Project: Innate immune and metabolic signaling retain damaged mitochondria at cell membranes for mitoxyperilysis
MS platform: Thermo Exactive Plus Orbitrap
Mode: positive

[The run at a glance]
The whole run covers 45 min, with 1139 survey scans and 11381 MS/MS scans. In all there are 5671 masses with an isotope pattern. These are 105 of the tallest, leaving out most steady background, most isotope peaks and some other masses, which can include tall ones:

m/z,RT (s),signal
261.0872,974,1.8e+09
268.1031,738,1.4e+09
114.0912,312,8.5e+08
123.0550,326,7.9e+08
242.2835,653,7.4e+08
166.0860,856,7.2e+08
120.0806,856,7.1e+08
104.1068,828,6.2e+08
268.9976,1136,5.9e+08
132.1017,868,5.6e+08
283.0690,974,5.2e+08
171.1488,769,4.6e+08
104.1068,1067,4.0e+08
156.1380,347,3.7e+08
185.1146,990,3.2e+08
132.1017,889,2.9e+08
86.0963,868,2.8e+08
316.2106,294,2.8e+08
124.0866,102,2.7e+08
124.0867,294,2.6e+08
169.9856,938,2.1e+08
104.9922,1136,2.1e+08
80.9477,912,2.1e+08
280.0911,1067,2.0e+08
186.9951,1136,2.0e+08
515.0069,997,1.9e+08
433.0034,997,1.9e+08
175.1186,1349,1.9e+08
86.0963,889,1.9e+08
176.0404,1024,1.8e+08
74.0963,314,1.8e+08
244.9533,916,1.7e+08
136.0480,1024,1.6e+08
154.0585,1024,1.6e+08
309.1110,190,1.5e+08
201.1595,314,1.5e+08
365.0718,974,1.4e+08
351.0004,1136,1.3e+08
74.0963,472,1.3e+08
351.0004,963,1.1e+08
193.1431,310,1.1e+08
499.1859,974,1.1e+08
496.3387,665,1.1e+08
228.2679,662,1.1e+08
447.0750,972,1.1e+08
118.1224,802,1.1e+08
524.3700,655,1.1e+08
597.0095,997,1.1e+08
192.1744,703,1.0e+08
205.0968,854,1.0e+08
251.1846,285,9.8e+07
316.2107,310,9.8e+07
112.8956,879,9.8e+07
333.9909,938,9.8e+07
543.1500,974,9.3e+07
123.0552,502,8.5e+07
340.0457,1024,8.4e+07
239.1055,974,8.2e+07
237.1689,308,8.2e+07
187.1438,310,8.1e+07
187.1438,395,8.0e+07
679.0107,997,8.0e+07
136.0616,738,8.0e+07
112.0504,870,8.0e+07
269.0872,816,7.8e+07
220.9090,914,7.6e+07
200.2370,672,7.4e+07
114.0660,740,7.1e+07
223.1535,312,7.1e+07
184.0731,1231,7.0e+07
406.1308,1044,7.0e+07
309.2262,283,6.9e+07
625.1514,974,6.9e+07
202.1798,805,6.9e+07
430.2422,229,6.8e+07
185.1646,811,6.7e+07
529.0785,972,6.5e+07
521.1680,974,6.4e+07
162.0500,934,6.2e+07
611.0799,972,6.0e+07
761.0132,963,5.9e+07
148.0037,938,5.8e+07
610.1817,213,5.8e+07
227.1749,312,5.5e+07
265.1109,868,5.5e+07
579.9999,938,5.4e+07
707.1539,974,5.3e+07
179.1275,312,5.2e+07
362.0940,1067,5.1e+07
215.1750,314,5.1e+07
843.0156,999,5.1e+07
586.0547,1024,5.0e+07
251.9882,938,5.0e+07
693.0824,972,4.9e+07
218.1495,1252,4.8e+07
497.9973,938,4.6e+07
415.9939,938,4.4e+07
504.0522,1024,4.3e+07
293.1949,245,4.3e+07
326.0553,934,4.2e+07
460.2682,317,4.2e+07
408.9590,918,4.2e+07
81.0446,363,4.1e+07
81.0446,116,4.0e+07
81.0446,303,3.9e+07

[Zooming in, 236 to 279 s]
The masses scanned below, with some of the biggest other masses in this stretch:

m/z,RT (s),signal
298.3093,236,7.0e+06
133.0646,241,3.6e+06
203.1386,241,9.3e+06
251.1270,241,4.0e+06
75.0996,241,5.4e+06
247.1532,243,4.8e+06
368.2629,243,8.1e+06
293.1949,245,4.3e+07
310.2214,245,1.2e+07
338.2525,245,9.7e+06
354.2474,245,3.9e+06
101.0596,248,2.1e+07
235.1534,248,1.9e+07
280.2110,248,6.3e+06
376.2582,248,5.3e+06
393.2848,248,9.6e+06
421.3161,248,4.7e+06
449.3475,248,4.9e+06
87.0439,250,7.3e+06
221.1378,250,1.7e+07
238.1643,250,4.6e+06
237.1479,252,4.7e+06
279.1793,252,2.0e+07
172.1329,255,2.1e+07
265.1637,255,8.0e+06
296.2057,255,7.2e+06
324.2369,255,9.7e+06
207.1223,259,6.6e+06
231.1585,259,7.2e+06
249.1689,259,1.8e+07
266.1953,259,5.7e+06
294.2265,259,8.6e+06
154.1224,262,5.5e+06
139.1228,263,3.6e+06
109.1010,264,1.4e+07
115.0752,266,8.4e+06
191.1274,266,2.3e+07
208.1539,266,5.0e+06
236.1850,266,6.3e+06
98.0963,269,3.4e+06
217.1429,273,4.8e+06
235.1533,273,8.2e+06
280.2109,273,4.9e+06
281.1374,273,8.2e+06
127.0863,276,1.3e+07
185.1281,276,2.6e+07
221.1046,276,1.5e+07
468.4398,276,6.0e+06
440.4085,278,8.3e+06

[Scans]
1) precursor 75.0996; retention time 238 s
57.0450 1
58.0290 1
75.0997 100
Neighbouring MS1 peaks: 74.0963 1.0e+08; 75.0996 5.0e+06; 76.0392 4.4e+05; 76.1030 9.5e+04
Ion formula probably C4H12N+. What was isolated is the M+1 isotope of that ion.

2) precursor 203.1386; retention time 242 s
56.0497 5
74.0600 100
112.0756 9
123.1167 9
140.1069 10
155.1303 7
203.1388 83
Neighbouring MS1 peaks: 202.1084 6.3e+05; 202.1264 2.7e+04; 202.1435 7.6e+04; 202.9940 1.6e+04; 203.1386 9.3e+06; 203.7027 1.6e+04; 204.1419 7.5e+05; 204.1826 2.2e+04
Ion formula probably C9H19N2O3+. Estimated probability 0.68.
Peak formulas, by exact mass: 56.0497: C3H6N+; 74.0600: C3H8NO+; 112.0756: C6H10NO+ (loss of C3H9NO2); 140.1069: C8H14NO+ (loss of CH5NO2); 203.1388: C9H19N2O3+ (precursor)

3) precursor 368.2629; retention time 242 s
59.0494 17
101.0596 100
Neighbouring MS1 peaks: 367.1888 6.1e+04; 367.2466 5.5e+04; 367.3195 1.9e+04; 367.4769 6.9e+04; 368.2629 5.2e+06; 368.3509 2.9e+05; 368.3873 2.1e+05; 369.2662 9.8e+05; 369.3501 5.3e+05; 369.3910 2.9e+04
Ion C17H38NO7+, likely [M+NH4]+ of C17H34O7; structure open. Estimated probability 0.97.
Peak formulas, by exact mass: 59.0494: C3H7O+; 101.0596: C5H9O2+
Ranked candidates for C17H34O7 [M+NH4]+: CC(=O)OCC(C)OCC(C)OCC(C)OCC(C)OCC(C)O (in silico): 0.08; CC(=O)OCCCOCCCOCCCOCCCOCCCO (in silico): 0.05; CC(=O)OC(C)COC(C)COC(C)COC(C)COC(C)CO (in silico): 0.03; something else: 0.84

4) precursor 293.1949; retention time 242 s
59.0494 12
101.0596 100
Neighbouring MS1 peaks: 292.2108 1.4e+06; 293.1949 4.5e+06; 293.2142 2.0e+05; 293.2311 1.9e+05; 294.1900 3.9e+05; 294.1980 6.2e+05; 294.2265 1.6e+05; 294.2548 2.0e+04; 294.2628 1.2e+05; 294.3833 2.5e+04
Ion C14H29O6+, likely [M+H]+ of C14H28O6; structure open. Estimated probability 0.99.
Peak formulas, by exact mass: 59.0494: C3H7O+; 101.0596: C5H9O2+

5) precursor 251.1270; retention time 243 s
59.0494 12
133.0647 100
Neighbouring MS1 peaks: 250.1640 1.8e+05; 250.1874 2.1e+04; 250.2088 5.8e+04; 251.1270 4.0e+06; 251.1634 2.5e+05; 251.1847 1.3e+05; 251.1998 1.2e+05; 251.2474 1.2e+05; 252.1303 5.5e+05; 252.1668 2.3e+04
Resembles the [M+H]+ spectrum of Ethylene glycol diglycidyl ether (C(COCC1CO1)OCC1CO1, m/z 175.0965); the precursor differs by +C6H4. So [M+H]+ of C14H18O4. The link is tentative.
Peak formulas, by exact mass: 59.0494: C3H7O+; 133.0647: C9H9O+

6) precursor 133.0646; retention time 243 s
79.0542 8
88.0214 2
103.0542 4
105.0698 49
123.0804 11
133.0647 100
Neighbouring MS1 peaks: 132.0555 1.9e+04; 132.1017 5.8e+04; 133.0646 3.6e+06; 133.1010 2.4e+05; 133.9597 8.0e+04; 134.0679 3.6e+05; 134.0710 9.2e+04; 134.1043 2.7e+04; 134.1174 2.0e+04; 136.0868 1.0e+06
Elutes with scan 5, whose fragments include this mass, so it may be a piece formed before the scan. Without that clue: Ion formula C9H9O+; adduct and structure open. Estimated probability 1.00. Class: Benzene and substituted derivatives.
Peak formulas, by exact mass: 79.0542: C6H7+ (loss of C3H2O); 103.0542: C8H7+ (loss of CH2O); 105.0698: C8H9+ (loss of CO); 133.0647: C9H9O+ (precursor)

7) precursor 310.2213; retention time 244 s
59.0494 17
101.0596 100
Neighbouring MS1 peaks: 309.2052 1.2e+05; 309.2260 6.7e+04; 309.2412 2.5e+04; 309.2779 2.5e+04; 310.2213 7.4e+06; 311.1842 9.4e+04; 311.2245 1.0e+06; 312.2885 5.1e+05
Elutes with scan 4, and together they fit one molecule, C14H28O6, as [M+H]+ there and [M+NH4]+ here. The ion is then C14H32NO6+.
Peak formulas, by exact mass: 59.0494: C3H7O+; 101.0596: C5H9O2+

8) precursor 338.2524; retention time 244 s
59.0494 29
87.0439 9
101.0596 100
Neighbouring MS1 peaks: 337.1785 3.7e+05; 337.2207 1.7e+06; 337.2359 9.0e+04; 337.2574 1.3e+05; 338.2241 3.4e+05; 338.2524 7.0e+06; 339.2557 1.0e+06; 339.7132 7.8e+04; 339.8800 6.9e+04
Ion formula C16H36NO6+; adduct and structure open. Estimated probability 0.95.
Peak formulas, by exact mass: 59.0494: C3H7O+; 87.0439: C4H7O2+; 101.0596: C5H9O2+

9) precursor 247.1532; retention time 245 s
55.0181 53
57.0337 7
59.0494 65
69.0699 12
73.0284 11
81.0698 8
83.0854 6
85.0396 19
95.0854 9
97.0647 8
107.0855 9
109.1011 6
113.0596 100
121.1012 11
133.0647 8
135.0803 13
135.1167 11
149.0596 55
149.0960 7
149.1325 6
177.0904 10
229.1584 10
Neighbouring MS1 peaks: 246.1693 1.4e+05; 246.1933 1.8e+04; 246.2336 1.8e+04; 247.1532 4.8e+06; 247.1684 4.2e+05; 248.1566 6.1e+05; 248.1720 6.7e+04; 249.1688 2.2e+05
Ion C12H23O5+, likely [M+H]+ of C12H22O5; structure open. Estimated probability 0.98.
Peak formulas, by exact mass: 55.0181: C3H3O+; 57.0337: C3H5O+; 59.0494: C3H7O+; 69.0699: C5H9+; 73.0284: C3H5O2+; 81.0698: C6H9+; 83.0854: C6H11+; 95.0854: C7H11+; 97.0647: C6H9O+; 107.0855: C8H11+; 109.1011: C8H13+; 113.0596: C6H9O2+; 121.1012: C9H13+; 133.0647: C9H9O+; 135.0803: C9H11O+; 135.1167: C10H15+; 149.0596: C9H9O2+; 149.0960: C10H13O+; 149.1325: C11H17+; 177.0904: C11H13O2+

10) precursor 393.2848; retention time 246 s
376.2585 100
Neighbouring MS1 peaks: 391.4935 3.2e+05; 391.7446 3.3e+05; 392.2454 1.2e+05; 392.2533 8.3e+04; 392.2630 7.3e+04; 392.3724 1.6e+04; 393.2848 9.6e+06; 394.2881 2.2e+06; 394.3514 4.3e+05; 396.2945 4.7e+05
Ion formula probably C21H37N4O3+. Estimated probability 0.68.
Peak formulas, by exact mass: 376.2585: C21H34N3O3+ (loss of NH3)
Ranked candidates for C21H33N3O3 [M+NH4]+: CC(C)(C)C(=O)Nc1cc(NC(=O)C(C)(C)C)cc(NC(=O)C(C)(C)C)c1: 0.50; something else: 0.50

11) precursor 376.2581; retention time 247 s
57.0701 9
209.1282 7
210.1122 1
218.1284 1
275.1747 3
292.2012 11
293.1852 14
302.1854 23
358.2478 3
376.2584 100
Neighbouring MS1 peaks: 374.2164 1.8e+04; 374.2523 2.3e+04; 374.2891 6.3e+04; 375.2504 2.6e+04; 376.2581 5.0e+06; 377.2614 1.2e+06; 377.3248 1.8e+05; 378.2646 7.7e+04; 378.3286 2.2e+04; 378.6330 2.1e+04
Comes out with scan 10, whose fragments include this mass, so it may be a piece broken off in the ion source. Without that clue: Ion formula C21H34N3O3+; adduct and structure open. Estimated probability 0.93. Class: Benzene and substituted derivatives.
Peak formulas, by exact mass: 57.0701: C4H9+; 209.1282: C11H17N2O2+; 210.1122: C11H16NO3+; 218.1284: C12H16N3O+; 275.1747: C16H23N2O2+; 292.2012: C16H26N3O2+ (loss of C5H8O); 293.1852: C16H25N2O3+ (loss of C5H9N); 302.1854: C17H24N3O2+ (loss of C4H10O); 358.2478: C21H32N3O2+ (loss of H2O); 376.2584: C21H34N3O3+ (precursor)

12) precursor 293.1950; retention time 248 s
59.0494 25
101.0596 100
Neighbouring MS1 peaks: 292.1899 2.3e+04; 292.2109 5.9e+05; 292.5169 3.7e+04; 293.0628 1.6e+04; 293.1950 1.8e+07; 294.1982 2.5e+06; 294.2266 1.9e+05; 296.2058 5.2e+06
Ion C14H29O6+, likely [M+H]+ of C14H28O6; structure open. Estimated probability 0.99.
Peak formulas, by exact mass: 59.0494: C3H7O+; 101.0596: C5H9O2+

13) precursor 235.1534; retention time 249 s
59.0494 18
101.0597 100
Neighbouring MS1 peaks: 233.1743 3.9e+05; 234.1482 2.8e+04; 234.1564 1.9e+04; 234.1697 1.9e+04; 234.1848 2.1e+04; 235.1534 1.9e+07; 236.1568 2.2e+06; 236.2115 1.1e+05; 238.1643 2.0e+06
Ion C11H23O5+, likely [M+H]+ of C11H22O5; structure open. Estimated probability 0.97.
Peak formulas, by exact mass: 59.0494: C3H7O+; 101.0597: C5H9O2+

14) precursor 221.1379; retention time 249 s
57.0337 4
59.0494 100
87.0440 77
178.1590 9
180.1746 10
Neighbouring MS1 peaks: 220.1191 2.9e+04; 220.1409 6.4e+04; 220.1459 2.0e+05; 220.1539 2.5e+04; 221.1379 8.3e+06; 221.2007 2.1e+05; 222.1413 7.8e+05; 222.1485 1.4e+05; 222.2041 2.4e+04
Ion C10H21O5+, likely [M+H]+ of C10H20O5; structure open. Estimated probability 0.74.
Peak formulas, by exact mass: 57.0337: C3H5O+; 59.0494: C3H7O+; 87.0440: C4H7O2+
Ranked candidates for C10H20O5 [M+H]+: 15-Crown-5, C1COCCOCCOCCOCCO1: 0.15; something else: 0.85

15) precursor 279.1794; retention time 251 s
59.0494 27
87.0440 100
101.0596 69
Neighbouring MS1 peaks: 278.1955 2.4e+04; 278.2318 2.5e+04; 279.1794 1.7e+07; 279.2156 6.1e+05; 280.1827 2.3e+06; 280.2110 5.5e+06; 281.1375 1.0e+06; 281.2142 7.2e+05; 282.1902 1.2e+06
Ion C13H27O6+, likely [M+H]+ of C13H26O6; structure open. Estimated probability 0.82.
Peak formulas, by exact mass: 59.0494: C3H7O+; 87.0440: C4H7O2+; 101.0596: C5H9O2+

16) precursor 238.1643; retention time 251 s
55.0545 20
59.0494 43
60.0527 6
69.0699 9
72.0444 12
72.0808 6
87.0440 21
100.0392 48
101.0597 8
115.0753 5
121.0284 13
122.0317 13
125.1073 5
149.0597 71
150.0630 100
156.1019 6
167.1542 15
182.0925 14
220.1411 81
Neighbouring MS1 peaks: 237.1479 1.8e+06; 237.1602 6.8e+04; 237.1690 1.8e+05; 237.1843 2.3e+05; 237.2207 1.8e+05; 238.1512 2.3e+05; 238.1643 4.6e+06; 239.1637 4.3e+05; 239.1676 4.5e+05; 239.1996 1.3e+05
Elutes with scan 14, and the two masses fit one molecule, C10H20O5, as [M+H]+ there and [M+NH4]+ here. Going by this scan only: Fragments with one fitting formula: 167.1542 C10H19N2+, 72.0808 C4H10N+, 69.0699 C5H9+, 59.0494 C3H7O+, 55.0545 C4H7+.

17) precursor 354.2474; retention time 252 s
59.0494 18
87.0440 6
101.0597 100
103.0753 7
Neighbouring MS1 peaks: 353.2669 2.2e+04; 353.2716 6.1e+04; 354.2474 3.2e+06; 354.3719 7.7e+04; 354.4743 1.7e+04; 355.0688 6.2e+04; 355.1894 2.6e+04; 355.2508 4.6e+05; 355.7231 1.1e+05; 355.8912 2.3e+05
Ion formula probably C16H36NO7+. Estimated probability 0.68.
Peak formulas, by exact mass: 59.0494: C3H7O+; 87.0440: C4H7O2+; 101.0597: C5H9O2+; 103.0753: C5H11O2+

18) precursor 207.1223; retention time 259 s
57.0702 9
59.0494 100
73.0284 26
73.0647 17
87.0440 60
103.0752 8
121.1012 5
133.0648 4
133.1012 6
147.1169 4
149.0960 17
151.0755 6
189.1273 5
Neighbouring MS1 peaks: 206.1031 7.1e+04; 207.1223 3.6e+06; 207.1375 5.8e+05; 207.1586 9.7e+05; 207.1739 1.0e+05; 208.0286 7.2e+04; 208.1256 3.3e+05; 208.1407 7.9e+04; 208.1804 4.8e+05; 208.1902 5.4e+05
Ion C9H19O5+, likely [M+H]+ of C9H18O5; structure open. Estimated probability 0.83.
Peak formulas, by exact mass: 57.0702: C4H9+; 59.0494: C3H7O+; 73.0284: C3H5O2+; 73.0647: C4H9O+; 87.0440: C4H7O2+; 103.0752: C5H11O2+
Ranked candidates for C9H18O5 [M+H]+: methyl 3-[2-(2-methoxyethoxy)ethoxy]propanoate, COCCOCCOCCC(=O)OC: 0.23; 2-[2-[2-(2-methoxyethoxy)ethoxy]ethoxy]acetaldehyde, COCCOCCOCCOCC=O: 0.08; COCCOCCOCCOC(C)=O: 0.04; something else: 0.65

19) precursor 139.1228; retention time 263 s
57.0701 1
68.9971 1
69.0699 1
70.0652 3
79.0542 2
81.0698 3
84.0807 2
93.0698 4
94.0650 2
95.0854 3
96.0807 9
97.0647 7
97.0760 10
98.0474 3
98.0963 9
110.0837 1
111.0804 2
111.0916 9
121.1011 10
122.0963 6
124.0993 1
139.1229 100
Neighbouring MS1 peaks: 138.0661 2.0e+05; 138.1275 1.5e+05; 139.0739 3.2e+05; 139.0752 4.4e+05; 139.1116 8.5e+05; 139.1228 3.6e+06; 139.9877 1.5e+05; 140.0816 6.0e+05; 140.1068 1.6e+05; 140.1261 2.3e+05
Ion formula C8H15N2+; adduct and structure open. This scan alone may not settle the call. Estimated probability 0.97.
Peak formulas, by exact mass: 57.0701: C4H9+ (loss of C4H6N2); 69.0699: C5H9+ (loss of C3H6N2); 70.0652: C4H8N+ (loss of C4H7N); 79.0542: C6H7+ (loss of C2H8N2); 81.0698: C6H9+ (loss of C2H6N2); 84.0807: C5H10N+ (loss of C3H5N); 93.0698: C7H9+ (loss of CH6N2); 94.0650: C6H8N+ (loss of C2H7N); 95.0854: C7H11+ (loss of CH4N2); 96.0807: C6H10N+ (loss of C2H5N); 97.0760: C5H9N2+ (loss of C3H6); 98.0963: C6H12N+ (loss of C2H3N); 111.0916: C6H11N2+ (loss of C2H4); 122.0963: C8H12N+ (loss of NH3); 139.1229: C8H15N2+ (precursor)

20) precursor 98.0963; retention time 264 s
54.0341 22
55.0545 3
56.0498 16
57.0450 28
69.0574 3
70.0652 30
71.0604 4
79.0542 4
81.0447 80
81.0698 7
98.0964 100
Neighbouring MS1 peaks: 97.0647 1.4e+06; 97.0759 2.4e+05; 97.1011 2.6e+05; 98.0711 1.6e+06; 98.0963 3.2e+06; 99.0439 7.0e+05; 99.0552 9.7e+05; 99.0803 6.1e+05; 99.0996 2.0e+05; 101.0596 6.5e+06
Ion C6H12N+, likely [M+H]+ of C6H11N; structure open.

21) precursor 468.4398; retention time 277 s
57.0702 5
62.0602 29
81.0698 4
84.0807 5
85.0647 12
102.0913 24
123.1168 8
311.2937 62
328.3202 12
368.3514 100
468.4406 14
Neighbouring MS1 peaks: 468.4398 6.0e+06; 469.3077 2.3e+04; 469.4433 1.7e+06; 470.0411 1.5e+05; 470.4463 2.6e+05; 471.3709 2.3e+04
[M+H]+ of C29H57NO3; probably CCCCCCCCCCCCCCCCCC(=O)OCCN1C(C)(C)CC(O)CC1(C)C or a near isomer. Estimated probability 0.72. Class: Fatty Acyls.
Peak formulas, by exact mass: 57.0702: C4H9+; 62.0602: C2H8NO+; 81.0698: C6H9+; 84.0807: C5H10N+; 85.0647: C5H9O+; 102.0913: C5H12NO+; 123.1168: C9H15+; 311.2937: C20H39O2+; 328.3202: C20H42NO2+; 368.3514: C23H46NO2+; 468.4406: C29H58NO3+ (precursor)

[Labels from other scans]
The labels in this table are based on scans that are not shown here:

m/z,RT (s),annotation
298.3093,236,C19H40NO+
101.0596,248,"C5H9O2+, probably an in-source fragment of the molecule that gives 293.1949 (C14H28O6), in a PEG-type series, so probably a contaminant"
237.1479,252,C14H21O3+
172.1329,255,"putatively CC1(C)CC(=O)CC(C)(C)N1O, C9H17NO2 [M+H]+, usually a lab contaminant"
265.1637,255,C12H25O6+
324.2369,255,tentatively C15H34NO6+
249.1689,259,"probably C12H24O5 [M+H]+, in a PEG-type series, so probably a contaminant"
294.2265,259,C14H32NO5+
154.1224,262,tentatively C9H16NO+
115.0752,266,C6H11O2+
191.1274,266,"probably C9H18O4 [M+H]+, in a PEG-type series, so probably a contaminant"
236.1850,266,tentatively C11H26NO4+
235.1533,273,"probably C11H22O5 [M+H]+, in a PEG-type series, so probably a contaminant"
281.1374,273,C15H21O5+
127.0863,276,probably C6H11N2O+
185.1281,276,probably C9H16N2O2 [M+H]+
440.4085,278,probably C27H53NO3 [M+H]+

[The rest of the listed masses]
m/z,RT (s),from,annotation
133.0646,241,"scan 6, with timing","C9H9O+, probably an in-source fragment of the molecule that gives 251.1270 (C14H18O4)"
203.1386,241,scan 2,tentatively C9H19N2O3+
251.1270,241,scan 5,probably C14H18O4 [M+H]+
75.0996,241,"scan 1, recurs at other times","perhaps an isotope peak of C4H12N+ (perhaps background, or a peak's tail)"
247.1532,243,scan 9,probably C12H22O5 [M+H]+
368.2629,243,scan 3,probably C17H34O7 [M+NH4]+
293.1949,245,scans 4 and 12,"probably C14H28O6 [M+H]+, in a PEG-type series, so probably a contaminant"
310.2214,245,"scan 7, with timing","probably [M+NH4]+ of the molecule that gives 293.1949 (C14H28O6), in a PEG-type series, so probably a contaminant"
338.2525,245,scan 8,C16H36NO6+
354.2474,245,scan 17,tentatively C16H36NO7+
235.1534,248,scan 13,"probably C11H22O5 [M+H]+, in a PEG-type series, so probably a contaminant"
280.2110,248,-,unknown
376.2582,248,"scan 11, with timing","C21H34N3O3+, probably an in-source fragment of the molecule that gives 393.2848 (tentatively C21H37N4O3+)"
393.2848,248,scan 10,tentatively C21H37N4O3+
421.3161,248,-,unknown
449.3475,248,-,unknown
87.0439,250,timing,"probably an in-source fragment of the molecule that gives 279.1793 (C13H26O6), in a PEG-type series, so probably a contaminant"
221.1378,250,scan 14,probably C10H20O5 [M+H]+
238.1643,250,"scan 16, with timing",probably [M+NH4]+ of the molecule that gives 221.1378 (C10H20O5)
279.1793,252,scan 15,"probably C13H26O6 [M+H]+, in a PEG-type series, so probably a contaminant"
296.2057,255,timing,"probably [M+NH4]+ of the molecule that gives 279.1793 (C13H26O6), in a PEG-type series, so probably a contaminant"
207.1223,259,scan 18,probably C9H18O5 [M+H]+
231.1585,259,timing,"probably [M+H-H2O]+ of the molecule that gives 249.1689 (C12H24O5), in a PEG-type series, so probably a contaminant"
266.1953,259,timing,"probably [M+NH4]+ of the molecule that gives 249.1689 (C12H24O5), in a PEG-type series, so probably a contaminant"
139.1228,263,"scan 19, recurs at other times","probably C8H15N2+ (perhaps background, or a peak's tail)"
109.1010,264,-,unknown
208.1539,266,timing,"probably [M+NH4]+ of the molecule that gives 191.1274 (C9H18O4), in a PEG-type series, so probably a contaminant"
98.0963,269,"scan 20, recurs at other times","probably C6H11N [M+H]+ (perhaps background, or a peak's tail)"
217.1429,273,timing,"probably [M+H-H2O]+ of the molecule that gives 235.1533 (C11H22O5), in a PEG-type series, so probably a contaminant"
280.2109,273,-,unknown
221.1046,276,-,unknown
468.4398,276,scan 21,"likely CCCCCCCCCCCCCCCCCC(=O)OCCN1C(C)(C)CC(O)CC1(C)C or an isomer, C29H57NO3 [M+H]+, usually a lab contaminant"

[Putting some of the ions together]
- At 241 s, 2 masses probably come from one molecule, C14H18O4: 251.1270 [M+H]+ and 133.0646 fragment.
- At 245 s, 3 masses probably come from one molecule, C14H28O6, in a PEG-type series, so probably a contaminant: 293.1949 [M+H]+, 310.2214 [M+NH4]+ and 101.0596 fragment.
- At 250 s, 2 masses probably come from one molecule, C10H20O5: 221.1378 [M+H]+ and 238.1643 [M+NH4]+.
- At 252 s, 3 masses probably come from one molecule, C13H26O6, in a PEG-type series, so probably a contaminant: 279.1793 [M+H]+, 296.2057 [M+NH4]+ and 87.0439 fragment.
- At 259 s, 3 masses probably come from one molecule, C12H24O5, in a PEG-type series, so probably a contaminant: 249.1689 [M+H]+, 266.1953 [M+NH4]+ and 231.1585 [M+H-H2O]+.
- At 266 s, 2 masses probably come from one molecule, C9H18O4, in a PEG-type series, so probably a contaminant: 191.1274 [M+H]+ and 208.1539 [M+NH4]+.
- At 273 s, 2 masses probably come from one molecule, C11H22O5, in a PEG-type series, so probably a contaminant: 235.1533 [M+H]+ and 217.1429 [M+H-H2O]+.